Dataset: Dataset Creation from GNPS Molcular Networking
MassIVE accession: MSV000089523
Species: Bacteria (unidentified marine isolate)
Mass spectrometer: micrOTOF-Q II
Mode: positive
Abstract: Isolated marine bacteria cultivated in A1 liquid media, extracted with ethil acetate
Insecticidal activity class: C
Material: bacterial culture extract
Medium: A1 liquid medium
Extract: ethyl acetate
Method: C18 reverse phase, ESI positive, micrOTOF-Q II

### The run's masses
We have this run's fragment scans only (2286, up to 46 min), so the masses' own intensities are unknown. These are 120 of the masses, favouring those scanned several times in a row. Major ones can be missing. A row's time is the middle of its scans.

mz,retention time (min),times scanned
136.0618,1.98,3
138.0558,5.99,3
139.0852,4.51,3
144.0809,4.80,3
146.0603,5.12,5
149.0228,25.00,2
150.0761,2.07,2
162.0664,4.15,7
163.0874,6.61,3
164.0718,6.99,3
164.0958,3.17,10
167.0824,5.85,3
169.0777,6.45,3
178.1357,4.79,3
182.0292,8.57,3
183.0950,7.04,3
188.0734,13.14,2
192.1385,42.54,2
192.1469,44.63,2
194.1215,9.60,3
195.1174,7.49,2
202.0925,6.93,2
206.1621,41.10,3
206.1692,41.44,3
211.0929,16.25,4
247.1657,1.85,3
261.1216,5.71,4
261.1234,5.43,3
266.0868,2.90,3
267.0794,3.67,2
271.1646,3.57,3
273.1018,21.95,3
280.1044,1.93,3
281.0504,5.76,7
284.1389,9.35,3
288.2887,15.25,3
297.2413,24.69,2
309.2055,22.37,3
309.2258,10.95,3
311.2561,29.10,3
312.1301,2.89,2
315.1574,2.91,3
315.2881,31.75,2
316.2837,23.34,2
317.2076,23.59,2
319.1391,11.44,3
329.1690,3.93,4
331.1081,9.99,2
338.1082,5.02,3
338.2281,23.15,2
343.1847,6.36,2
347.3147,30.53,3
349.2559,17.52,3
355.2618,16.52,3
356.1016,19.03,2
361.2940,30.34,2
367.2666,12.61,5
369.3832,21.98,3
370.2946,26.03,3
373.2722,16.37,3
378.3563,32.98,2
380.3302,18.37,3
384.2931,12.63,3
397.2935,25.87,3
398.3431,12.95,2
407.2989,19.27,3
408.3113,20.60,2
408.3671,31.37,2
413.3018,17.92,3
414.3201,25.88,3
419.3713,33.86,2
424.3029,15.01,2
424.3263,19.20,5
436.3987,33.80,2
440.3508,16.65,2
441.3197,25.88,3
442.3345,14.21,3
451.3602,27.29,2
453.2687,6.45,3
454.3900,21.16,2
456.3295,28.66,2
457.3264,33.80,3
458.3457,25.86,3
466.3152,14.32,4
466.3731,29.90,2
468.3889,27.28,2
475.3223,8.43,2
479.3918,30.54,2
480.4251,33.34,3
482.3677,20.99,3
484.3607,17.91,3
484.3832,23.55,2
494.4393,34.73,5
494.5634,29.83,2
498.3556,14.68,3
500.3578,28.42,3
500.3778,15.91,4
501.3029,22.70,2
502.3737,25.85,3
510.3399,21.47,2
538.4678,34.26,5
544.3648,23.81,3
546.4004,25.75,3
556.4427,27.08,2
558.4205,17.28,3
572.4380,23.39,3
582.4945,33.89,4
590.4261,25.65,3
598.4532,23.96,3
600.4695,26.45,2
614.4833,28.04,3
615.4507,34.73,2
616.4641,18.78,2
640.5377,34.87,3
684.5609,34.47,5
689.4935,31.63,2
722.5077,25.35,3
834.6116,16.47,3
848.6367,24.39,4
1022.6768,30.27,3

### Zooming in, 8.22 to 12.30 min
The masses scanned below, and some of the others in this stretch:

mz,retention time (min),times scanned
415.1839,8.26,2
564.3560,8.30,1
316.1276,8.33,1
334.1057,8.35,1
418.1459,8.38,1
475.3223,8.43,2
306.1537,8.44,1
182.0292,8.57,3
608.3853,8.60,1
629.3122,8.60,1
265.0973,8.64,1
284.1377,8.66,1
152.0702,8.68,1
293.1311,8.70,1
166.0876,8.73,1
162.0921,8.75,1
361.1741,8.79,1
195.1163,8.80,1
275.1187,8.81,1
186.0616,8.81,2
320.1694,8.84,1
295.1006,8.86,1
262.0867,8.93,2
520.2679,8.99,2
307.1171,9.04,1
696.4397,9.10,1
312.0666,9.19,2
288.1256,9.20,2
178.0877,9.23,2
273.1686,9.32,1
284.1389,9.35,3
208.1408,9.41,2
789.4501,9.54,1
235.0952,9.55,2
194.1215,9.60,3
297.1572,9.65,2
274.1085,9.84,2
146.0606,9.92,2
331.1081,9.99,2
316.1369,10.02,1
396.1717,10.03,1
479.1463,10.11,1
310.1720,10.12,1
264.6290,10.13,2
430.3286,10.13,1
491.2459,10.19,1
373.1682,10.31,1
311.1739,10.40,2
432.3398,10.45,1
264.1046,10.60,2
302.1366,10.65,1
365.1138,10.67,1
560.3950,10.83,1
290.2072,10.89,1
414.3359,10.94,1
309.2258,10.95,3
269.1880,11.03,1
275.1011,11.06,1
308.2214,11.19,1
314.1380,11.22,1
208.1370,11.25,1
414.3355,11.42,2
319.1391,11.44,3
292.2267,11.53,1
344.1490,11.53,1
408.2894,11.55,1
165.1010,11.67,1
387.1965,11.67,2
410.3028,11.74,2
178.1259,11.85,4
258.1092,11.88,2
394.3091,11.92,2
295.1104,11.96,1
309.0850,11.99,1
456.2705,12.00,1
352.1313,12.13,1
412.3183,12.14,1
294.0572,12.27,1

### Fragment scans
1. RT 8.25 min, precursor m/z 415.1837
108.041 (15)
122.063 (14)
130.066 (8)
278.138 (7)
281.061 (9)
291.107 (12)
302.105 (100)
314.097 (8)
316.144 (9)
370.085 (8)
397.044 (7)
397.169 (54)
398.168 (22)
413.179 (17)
Tentative formulas, best first: C23H28FN2O2S+, score 0.09. Precursor loses H2O to 397.169.

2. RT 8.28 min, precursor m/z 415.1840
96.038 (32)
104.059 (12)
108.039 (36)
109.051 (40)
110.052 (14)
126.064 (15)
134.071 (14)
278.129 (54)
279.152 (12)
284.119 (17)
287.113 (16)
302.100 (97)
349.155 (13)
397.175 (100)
Tentative formulas, best first: C23H25F2N2O3+, score 0.13.

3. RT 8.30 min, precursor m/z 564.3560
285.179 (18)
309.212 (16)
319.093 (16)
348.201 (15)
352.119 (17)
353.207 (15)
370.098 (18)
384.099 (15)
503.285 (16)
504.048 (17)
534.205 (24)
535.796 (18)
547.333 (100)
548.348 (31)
Tentative composition C24H54NO13+. This scan alone may not settle the call. Some main peaks are unassigned, so the spectrum may be mixed.

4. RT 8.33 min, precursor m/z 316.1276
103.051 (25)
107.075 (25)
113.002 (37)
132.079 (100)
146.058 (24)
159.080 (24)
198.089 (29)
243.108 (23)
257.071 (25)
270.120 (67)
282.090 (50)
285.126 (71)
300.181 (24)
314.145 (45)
Precursor loses CH2O2 to 270.120.

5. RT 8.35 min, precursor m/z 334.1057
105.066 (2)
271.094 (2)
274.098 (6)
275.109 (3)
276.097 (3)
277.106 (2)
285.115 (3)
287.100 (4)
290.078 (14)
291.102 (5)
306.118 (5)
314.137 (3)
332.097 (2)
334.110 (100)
Tentative formulas, best first: C12H20N3O6S+, score 0.16.

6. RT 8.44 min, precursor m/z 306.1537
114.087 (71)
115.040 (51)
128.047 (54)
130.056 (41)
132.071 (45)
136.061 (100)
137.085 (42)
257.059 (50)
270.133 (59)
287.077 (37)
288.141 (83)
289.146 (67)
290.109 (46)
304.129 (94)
Precursor loses H2O to 288.141, 2 H2O to 270.133.

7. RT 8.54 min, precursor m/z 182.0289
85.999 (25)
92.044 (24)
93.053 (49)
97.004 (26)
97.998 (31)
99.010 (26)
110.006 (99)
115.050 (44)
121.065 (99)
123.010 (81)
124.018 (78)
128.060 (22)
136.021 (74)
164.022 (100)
Precursor loses CH2O2 to 136.021. Fragments with one fitting formula: 93.053 C3H9O3+.

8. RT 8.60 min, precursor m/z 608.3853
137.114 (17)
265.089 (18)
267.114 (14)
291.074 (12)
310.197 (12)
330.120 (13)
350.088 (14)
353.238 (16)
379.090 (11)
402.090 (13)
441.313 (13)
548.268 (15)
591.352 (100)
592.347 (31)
Tentative composition C26H58NO14+. This scan alone may not settle the call.
Peak assignments:
  265.089 = C10H17O8+
  267.114 = C21H15+
  330.120 = C14H20NO8+
  591.352 = C26H55O14+ (loss of NH3)
  592.347 = C25H54NO14+ (loss of CH4)

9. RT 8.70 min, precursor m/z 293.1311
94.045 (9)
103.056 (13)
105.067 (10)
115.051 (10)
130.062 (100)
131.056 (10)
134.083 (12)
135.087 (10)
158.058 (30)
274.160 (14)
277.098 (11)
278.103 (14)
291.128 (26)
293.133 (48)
Composition C18H17N2O2+; not identified further. This scan alone may not settle the call.

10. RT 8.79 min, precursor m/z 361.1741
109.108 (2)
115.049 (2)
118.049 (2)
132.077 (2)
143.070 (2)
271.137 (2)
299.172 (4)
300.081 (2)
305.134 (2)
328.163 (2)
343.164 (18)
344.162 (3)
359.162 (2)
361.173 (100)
Tentative formulas, best first: C19H25N2O5+, score 0.48. Precursor loses H2O to 343.164. Fragments with one fitting formula: 118.049 C4H8NO3+.

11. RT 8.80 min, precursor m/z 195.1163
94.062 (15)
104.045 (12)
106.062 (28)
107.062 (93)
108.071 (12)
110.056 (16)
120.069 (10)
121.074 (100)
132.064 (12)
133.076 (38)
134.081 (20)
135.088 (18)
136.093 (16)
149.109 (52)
Precursor loses CH2O2 to 149.109.

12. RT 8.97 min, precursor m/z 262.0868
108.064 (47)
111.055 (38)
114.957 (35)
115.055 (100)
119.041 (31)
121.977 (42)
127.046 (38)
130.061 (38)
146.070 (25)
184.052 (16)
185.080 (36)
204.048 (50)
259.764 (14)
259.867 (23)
Fragments with one fitting formula: 111.055 C5H7N2O+, 108.064 C3H10NO3+.

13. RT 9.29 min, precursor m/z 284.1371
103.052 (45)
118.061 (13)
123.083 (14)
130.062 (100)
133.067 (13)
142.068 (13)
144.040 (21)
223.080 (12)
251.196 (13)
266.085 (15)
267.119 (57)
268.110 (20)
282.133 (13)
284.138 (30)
Composition C16H18N3O2+; not identified further. This scan alone may not settle the call.

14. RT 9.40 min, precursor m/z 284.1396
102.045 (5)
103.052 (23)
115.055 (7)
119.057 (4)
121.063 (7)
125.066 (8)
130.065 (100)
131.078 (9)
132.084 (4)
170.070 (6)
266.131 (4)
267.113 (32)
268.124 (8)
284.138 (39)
[M+H]+ of C16H17N3O2; a weak lead is cyclo(L-Trp-L-Pro), O=C1NC(Cc2c[nH]c3ccccc23)C(=O)N2CCCC12 or something close to it.
Peak assignments:
  103.052 = C8H7+
  115.055 = C9H7+
  121.063 = C8H9O+
  130.065 = C9H8N+
  170.070 = C10H8N3+
  267.113 = C16H15N2O2+ (loss of NH3)

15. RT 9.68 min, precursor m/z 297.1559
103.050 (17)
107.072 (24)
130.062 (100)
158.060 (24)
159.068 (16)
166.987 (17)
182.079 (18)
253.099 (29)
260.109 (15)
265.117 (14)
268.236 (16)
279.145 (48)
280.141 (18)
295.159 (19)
Tentative formulas, best first: C13H21N4O4+, score 0.49. Precursor loses H2O to 279.145.

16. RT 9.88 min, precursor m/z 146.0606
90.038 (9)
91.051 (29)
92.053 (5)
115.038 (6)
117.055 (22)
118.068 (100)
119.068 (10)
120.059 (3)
Tentative composition C9H8NO+. This scan alone may not settle the call.

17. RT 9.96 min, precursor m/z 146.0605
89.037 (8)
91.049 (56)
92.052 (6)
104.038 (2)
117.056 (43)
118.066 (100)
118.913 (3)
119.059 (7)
Composition C9H8NO+; not identified further.
Peak assignments:
  89.037 = C7H5+ (loss of C2H3NO)
  118.066 = C8H8N+ (loss of CO)

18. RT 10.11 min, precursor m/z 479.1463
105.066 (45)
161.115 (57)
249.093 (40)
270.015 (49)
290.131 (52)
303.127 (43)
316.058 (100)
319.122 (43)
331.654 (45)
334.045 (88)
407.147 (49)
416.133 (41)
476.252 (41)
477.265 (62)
No annotation.

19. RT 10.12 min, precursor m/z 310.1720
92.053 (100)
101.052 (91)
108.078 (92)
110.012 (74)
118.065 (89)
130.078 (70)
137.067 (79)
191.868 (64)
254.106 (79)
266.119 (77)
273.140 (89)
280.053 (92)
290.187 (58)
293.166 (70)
Tentative composition C19H21FN3+.

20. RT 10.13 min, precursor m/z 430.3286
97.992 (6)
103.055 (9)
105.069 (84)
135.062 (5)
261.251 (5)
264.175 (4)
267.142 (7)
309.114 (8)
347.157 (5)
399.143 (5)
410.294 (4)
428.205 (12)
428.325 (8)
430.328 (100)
Tentative composition C27H44NO3+. This scan alone may not settle the call.
Peak assignments:
  103.055 = C8H7+
  105.069 = C8H9+

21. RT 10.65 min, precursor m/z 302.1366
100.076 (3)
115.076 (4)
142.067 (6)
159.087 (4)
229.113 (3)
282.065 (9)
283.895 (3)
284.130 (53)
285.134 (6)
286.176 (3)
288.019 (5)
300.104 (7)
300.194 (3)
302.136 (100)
[M+H]+ of C17H19NO4; best candidate, uncertain: Oxymorphone, CN1CCC23c4c5ccc(O)c4OC2C(=O)CCC3(O)C1C5.
Peak assignments:
  100.076 = C5H10NO+
  115.076 = C6H11O2+
  284.130 = C17H18NO3+ (loss of H2O)
  302.136 = precursor

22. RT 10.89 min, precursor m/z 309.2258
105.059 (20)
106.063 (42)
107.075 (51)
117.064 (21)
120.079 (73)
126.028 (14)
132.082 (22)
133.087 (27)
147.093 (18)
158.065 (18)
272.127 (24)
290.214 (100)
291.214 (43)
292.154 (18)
Precursor loses H2O to 291.214. Fragments with one fitting formula: 117.064 C4H9N2O2+.

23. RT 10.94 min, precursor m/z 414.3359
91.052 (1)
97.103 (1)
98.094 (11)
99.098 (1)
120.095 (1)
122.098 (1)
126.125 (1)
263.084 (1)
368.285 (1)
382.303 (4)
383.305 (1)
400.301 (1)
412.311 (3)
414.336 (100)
Ion C27H44NO2+, likely [M+H]+ of C27H43NO2; structure open. Likely class: Steroids and steroid derivatives.
Ranked candidates for C27H43NO2 [M+H]+:
  Ebeiedinone, CC1CCC2C(C)C3CCC4C(CC5C4CC(=O)C4CC(O)CCC45C)C3CN2C1 0.14
  Veralkamine, CC1CCC(C(C)C2(C)C3=CCC4C(CC=C5CC(O)CCC54C)C3CC2O)NC1 0.03
  not listed 0.83
Peak assignments:
  91.052 = C7H7+
  98.094 = C6H12N+
  414.336 = precursor

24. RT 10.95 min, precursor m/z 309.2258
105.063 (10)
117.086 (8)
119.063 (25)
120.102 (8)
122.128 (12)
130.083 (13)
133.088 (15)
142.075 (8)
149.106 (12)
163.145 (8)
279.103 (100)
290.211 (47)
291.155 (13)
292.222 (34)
Fragments with one fitting formula: 120.102 C5H14NO2+, 105.063 C3H9N2O2+.

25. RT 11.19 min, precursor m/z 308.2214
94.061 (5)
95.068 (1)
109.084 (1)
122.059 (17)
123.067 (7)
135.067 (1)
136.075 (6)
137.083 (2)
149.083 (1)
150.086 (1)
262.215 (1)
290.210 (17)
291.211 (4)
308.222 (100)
Ion C18H30NO3+, likely [M+H]+ of C18H29NO3; structure open.
Ranked candidates for C18H29NO3 [M+H]+:
  1-hydroxy-12-(5-hydroxy-6-methylpyridin-2-yl)dodecan-6-one, Cc1nc(CCCCCCC(=O)CCCCCO)ccc1O 0.18
  Cc1ccc(O)c(CCCCCCCCCCCC(=O)O)n1 (in silico) 0.04
  not listed 0.78
Peak assignments:
  122.059 = C7H8NO+
  136.075 = C8H10NO+
  262.215 = C17H28NO+ (loss of CH2O2)
  290.210 = C18H28NO2+ (loss of H2O)
  308.222 = precursor

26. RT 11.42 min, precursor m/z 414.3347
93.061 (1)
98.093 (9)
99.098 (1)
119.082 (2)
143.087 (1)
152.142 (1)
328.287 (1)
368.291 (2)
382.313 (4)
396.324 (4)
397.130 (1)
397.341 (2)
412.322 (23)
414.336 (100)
Tentative composition C27H44NO2+.

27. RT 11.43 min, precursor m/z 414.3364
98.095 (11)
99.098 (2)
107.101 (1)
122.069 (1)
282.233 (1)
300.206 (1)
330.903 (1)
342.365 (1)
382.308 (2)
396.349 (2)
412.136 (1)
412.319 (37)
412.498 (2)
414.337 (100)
Ion C27H44NO2+, likely [M+H]+ of C27H43NO2; structure open.

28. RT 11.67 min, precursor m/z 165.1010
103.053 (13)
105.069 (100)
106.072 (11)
Ion C9H13N2O+, likely [M+H]+ of C9H12N2O; structure open. Likely class: Benzene and substituted derivatives.
Ranked candidates for C9H12N2O [M+H]+:
  O=CNNCCc1ccccc1 (in silico) 0.13
  Phenethylurea, NC(=O)NCCc1ccccc1 0.09
  N-amino-N-(2-phenylethyl)formamide, NN(C=O)CCc1ccccc1 0.05
  N-methyl-N-(2-phenylethyl)nitrous amide, CN(CCc1ccccc1)N=O 0.03
  not listed 0.70
Peak assignments:
  103.053 = C8H7+ (loss of CH6N2O)
  105.069 = C8H9+ (loss of CH4N2O)

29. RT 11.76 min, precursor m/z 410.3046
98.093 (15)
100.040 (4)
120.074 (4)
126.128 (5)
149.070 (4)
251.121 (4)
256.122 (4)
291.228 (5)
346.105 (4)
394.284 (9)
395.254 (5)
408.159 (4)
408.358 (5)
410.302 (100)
Composition C27H40NO2+; not identified further. This scan alone may not settle the call.

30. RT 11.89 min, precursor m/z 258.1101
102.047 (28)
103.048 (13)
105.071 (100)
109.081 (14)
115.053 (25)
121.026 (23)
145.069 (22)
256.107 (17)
Tentative formulas, best first: C13H15F3NO+, score 0.37.

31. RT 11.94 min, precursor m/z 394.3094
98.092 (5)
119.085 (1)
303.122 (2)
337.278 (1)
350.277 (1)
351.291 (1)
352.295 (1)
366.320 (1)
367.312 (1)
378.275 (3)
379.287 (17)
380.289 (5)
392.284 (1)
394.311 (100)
Tentative composition C27H40NO+.
Ranked candidates for C27H39NO [M+H]+:
  CC1CCC2C(C)C3C(CC4C5CCC6=CC(=O)C=CC6(C)C5CCC43C)N2C1 (in silico) 0.16
  not listed 0.84
Peak assignments:
  119.085 = C9H11+
  378.275 = C26H36NO+ (loss of CH4)
  394.311 = precursor

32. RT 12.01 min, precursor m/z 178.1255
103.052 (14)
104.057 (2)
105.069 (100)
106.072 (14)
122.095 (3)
Tentative composition C11H16NO+.
Peak assignments:
  105.069 = C8H9+ (loss of C3H7NO)

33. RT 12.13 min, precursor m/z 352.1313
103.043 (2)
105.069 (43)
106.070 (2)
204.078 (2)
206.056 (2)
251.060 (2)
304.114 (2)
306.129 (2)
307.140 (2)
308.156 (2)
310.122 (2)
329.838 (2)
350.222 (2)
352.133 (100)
Tentative formulas, best first: C16H22N3O4S+, score 0.52. The first would be C16H21N3O4S as [M+H]+. If C16H22N3O4S+: peaks explained: 310.122 C14H20N3O3S+, 308.156 C15H22N3O4+, 306.129 C15H20N3O2S+, 105.069 C8H9+.

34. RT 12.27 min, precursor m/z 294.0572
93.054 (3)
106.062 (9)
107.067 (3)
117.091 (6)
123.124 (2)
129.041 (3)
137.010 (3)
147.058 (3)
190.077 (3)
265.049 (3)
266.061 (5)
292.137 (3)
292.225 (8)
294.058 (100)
Precursor loses CO to 266.061.

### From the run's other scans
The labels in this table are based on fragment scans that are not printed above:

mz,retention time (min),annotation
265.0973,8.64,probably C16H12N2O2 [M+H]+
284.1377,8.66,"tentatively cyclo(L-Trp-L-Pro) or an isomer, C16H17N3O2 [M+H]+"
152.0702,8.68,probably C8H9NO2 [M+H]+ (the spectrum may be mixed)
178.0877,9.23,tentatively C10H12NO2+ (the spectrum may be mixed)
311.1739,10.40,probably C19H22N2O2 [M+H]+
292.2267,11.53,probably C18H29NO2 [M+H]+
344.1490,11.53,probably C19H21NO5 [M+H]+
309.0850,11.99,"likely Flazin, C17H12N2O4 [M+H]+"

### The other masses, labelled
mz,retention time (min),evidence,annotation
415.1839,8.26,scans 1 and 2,not assigned
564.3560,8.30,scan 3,tentatively C24H54NO13+ (the spectrum may be mixed)
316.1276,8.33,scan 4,not assigned
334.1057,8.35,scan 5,not assigned
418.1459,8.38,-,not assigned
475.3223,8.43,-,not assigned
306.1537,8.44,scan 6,not assigned
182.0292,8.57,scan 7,not assigned
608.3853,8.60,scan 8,tentatively C26H58NO14+
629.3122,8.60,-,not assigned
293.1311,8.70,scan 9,probably C18H17N2O2+
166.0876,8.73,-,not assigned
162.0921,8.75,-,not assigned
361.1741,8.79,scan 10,not assigned
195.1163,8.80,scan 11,not assigned
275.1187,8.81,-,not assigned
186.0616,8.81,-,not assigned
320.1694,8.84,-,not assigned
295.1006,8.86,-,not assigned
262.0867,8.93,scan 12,not assigned
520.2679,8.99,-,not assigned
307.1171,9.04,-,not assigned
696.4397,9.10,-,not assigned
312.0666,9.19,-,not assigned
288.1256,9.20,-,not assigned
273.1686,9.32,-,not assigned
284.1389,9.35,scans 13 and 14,"tentatively cyclo(L-Trp-L-Pro) or an isomer, C16H17N3O2 [M+H]+"
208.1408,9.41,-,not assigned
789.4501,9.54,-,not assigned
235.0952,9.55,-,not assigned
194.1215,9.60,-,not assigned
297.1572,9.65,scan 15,not assigned
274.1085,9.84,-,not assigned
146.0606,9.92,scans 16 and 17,tentatively C9H8NO+
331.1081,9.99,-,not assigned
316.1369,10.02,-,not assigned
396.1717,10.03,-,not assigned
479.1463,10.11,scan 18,not assigned
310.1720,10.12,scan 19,tentatively C19H21FN3+
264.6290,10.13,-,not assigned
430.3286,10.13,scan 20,tentatively C27H44NO3+
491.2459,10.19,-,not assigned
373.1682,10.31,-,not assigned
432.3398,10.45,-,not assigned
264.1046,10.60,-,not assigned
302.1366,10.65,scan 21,"tentatively Oxymorphone, C17H19NO4 [M+H]+"
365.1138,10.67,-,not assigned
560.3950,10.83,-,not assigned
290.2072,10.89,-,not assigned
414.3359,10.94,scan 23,probably C27H43NO2 [M+H]+
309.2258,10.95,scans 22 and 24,not assigned
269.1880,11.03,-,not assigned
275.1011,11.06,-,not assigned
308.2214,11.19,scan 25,probably C18H29NO3 [M+H]+
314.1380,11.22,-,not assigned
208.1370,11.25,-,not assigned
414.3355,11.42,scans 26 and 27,probably C27H43NO2 [M+H]+
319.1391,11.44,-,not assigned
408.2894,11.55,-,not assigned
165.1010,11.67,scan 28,probably C9H12N2O [M+H]+
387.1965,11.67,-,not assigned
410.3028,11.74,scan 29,probably C27H40NO2+
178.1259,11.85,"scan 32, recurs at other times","tentatively C11H16NO+ (perhaps background, or a peak's tail)"
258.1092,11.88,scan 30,not assigned
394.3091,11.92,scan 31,tentatively C27H40NO+
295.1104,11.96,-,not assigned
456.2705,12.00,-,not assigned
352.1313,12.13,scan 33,not assigned
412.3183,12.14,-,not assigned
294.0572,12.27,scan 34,not assigned